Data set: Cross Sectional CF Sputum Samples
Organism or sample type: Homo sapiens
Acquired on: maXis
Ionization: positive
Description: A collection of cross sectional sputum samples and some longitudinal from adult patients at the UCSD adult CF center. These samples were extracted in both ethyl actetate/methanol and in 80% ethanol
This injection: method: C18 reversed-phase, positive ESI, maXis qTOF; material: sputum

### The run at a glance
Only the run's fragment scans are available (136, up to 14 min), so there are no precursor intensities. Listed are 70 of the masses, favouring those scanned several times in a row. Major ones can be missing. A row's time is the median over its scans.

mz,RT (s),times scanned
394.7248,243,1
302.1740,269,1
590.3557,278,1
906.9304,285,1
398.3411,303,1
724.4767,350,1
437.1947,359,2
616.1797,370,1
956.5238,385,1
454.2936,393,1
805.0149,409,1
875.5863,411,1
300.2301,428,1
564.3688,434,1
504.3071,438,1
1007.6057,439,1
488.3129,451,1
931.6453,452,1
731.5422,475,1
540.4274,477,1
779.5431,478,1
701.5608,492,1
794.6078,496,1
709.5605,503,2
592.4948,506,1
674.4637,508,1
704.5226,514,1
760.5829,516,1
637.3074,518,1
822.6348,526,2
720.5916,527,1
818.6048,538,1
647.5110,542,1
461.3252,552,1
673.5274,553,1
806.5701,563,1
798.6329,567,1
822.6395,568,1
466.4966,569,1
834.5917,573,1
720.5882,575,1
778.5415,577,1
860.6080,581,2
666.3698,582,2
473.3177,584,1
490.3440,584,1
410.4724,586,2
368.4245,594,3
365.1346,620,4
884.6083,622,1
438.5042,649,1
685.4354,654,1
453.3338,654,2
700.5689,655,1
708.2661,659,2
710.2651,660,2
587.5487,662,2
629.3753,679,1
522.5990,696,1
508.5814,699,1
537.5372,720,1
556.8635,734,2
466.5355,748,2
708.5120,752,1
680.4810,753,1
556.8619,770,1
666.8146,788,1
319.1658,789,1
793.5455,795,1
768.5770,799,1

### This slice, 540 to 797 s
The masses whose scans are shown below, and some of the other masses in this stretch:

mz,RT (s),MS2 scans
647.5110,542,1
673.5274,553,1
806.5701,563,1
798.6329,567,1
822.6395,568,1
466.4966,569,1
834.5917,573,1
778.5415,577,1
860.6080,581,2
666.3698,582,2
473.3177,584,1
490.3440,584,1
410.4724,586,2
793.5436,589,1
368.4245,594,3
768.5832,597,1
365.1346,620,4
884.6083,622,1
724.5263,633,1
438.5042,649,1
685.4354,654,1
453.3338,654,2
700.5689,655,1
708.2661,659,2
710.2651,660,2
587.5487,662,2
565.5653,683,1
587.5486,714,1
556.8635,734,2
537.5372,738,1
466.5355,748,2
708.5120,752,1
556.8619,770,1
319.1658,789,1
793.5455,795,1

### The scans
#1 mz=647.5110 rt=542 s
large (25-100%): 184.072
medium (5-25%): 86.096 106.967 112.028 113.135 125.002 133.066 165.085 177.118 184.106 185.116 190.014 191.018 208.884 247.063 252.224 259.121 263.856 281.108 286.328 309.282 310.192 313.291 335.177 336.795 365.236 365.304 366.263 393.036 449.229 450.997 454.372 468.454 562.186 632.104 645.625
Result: Fragments are those of a sphingomyelin. Mass fits SM 30:1;O2, C35H71N2O6P, as [M+H]+. Sum composition; the individual chains are not resolved.
Peaks:
m/z 86.096 C5H12N+
m/z 185.116 C10H17O3+
m/z 313.291 C23H37+
m/z 365.304 C23H41O3+
m/z 468.454 C33H58N+

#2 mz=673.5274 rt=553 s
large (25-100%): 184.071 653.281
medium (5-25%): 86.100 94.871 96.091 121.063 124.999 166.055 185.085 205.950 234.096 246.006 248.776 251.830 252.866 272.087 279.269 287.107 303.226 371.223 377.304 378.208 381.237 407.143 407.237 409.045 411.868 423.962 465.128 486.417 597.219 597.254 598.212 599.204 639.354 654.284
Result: Lipid: SM 32:2;O2 (C37H73N2O6P, [M+H]+). Sum composition; the individual chains are not resolved.
Peaks:
m/z 279.269 C19H35O+

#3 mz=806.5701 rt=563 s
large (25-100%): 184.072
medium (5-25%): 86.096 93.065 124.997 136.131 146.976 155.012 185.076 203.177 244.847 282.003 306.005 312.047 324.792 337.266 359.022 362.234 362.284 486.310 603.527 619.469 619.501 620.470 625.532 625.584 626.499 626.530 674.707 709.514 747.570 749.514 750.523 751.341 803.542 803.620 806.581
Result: phosphatidylcholine; PC 38:6; C46H80NO8P; [M+H]+.
Peaks:
m/z 86.096 C5H12N+
m/z 362.234 C21H32NO4+
m/z 619.469 C34H68O7P+
m/z 709.514 C41H74O7P+ (loss of C5H7NO)
m/z 747.570 C45H80O6P+ (loss of CHNO2)
m/z 749.514 C43H74O8P+ (loss of C3H7N)

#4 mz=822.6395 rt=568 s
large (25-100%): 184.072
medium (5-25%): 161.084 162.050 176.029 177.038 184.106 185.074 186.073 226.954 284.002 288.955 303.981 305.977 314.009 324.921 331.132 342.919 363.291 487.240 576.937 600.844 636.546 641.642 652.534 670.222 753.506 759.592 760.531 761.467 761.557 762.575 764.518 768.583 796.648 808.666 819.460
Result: Level 3: PC O-40:5 | C48H88NO7P | [M+H]+.
Peaks:
m/z 363.291 C23H39O3+
m/z 636.546 C39H75NO3P+
m/z 641.642 C41H85O4+
m/z 762.575 C45H81NO6P+ (loss of C3H8O)
m/z 768.583 C48H81O5P+•

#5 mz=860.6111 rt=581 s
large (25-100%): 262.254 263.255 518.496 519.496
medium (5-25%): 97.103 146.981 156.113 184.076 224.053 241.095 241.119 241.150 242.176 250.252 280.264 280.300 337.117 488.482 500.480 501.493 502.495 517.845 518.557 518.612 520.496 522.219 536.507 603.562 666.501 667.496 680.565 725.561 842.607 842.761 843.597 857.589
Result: C46H86NO13+; most likely C46H85NO13 as [M+H]+. No structure assigned. Confidence 0.97. Likely class: Sphingolipids.
Peaks:
m/z 242.176 C13H24NO3+
m/z 250.252 C17H32N+
m/z 262.254 C18H32N+
m/z 280.264 C18H34NO+
m/z 280.300 C19H38N+
m/z 488.482 C33H62NO+
m/z 502.495 C34H64NO+
m/z 518.496 C34H64NO2+
m/z 522.219 C22H36NO13+
m/z 536.507 C34H66NO3+
m/z 667.496 C35H71O11+

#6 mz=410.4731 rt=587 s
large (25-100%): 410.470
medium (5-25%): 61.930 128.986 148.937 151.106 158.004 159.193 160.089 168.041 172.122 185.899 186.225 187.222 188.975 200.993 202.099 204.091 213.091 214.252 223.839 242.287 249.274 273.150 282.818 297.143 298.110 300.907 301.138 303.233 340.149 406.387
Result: Best ion formula, uncertain: C28H60N+. This scan alone may not settle the call. Some main peaks are unassigned, so the spectrum may be mixed.

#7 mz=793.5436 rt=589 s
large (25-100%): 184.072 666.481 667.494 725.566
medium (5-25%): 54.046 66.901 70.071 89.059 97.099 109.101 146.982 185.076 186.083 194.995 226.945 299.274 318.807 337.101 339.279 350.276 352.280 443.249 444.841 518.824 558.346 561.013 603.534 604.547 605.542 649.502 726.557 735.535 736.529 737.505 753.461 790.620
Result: Fragments with one fitting formula: 109.101 C8H13+, 89.059 C4H9O2+.

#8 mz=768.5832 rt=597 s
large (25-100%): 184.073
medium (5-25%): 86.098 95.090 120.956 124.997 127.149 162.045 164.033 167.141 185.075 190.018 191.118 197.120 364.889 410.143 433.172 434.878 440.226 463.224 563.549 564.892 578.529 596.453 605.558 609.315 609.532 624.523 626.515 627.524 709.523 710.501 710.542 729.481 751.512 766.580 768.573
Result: Tentatively the lipid PC O-36:4 (C44H82NO7P, [M+H]+). This scan alone may not settle the call. Confidence 0.51.
Peaks:
m/z 127.149 C9H19+
m/z 578.529 C33H73NO4P+
m/z 626.515 C33H73NO7P+

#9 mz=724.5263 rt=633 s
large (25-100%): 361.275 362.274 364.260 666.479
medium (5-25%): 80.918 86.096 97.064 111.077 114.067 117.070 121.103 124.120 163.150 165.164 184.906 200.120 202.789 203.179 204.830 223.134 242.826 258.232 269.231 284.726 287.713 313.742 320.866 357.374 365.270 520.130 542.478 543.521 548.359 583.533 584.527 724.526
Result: Best ion formula, uncertain: C41H75NO7P+.

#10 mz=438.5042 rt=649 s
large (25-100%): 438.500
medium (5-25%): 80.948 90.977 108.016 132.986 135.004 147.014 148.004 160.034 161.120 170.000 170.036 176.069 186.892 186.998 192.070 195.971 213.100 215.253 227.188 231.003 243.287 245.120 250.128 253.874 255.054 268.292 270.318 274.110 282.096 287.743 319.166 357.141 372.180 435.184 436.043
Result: Best ion formula, uncertain: C30H64N+. This scan alone may not settle the call.

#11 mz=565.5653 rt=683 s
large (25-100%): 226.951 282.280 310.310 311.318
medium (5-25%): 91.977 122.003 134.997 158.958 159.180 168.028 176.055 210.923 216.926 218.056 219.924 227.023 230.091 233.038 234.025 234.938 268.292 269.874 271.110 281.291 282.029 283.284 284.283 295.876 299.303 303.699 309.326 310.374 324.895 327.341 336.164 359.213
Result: Best ion formula, uncertain: C36H73N2O2+. Some main peaks are unassigned, so the spectrum may be mixed.

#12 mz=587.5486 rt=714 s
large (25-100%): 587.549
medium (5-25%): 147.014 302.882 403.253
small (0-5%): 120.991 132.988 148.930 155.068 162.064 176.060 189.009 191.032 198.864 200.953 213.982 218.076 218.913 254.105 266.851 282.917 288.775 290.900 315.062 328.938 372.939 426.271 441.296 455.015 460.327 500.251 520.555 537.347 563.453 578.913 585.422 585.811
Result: The ion is C36H72N2NaO2+. Another ion of the same compound would help confirm this.

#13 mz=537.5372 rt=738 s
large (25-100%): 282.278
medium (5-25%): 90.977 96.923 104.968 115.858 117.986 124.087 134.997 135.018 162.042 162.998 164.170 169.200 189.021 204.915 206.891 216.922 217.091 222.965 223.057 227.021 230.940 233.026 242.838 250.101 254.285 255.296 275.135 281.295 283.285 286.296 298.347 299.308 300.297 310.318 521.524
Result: Best ion formula, uncertain: C34H69N2O2+. This scan alone may not settle the call. Confidence 0.73.
Peaks:
m/z 254.285 C17H36N+
m/z 281.295 C18H37N2+
m/z 282.278 C18H36NO+
m/z 298.347 C20H44N+
Possible structures for C34H68N2O2 [M+H]+ (probability):
N-[2-(hexadecanoylamino)ethyl]hexadecanamide, CCCCCCCCCCCCCCCC(=O)NCCNC(=O)CCCCCCCCCCCCCCC 0.24
none of these 0.76

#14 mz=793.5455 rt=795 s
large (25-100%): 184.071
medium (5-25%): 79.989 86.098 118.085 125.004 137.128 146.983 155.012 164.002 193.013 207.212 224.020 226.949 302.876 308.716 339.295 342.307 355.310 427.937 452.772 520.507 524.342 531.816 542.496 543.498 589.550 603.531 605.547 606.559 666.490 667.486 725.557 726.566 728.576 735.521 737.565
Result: Best ion formula, uncertain: C44H78N2O8P+.

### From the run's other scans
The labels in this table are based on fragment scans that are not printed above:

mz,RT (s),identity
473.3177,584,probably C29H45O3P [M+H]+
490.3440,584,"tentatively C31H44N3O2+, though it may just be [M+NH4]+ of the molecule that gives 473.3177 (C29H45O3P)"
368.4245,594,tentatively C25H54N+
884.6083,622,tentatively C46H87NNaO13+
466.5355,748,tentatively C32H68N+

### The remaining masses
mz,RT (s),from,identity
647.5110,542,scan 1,"SM 30:1;O2, C35H71N2O6P [M+H]+"
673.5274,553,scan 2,"SM 32:2;O2, C37H73N2O6P [M+H]+"
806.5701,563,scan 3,"PC 38:6, C46H80NO8P [M+H]+"
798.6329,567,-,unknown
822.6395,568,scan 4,"PC O-40:5, C48H88NO7P [M+H]+"
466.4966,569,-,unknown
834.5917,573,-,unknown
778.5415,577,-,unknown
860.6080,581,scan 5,probably C46H85NO13 [M+H]+
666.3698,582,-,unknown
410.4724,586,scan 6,tentatively C28H60N+ (the spectrum may be mixed)
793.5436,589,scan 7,unknown
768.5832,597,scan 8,"tentatively PC O-36:4, C44H82NO7P [M+H]+"
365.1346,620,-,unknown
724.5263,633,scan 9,tentatively C41H75NO7P+
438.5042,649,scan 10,tentatively C30H64N+
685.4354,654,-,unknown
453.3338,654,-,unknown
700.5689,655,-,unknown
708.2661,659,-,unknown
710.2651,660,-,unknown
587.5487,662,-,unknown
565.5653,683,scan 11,tentatively C36H73N2O2+ (the spectrum may be mixed)
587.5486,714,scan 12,probably C36H72N2NaO2+
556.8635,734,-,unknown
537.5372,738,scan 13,tentatively C34H69N2O2+
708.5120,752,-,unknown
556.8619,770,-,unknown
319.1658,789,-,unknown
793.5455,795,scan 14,tentatively C44H78N2O8P+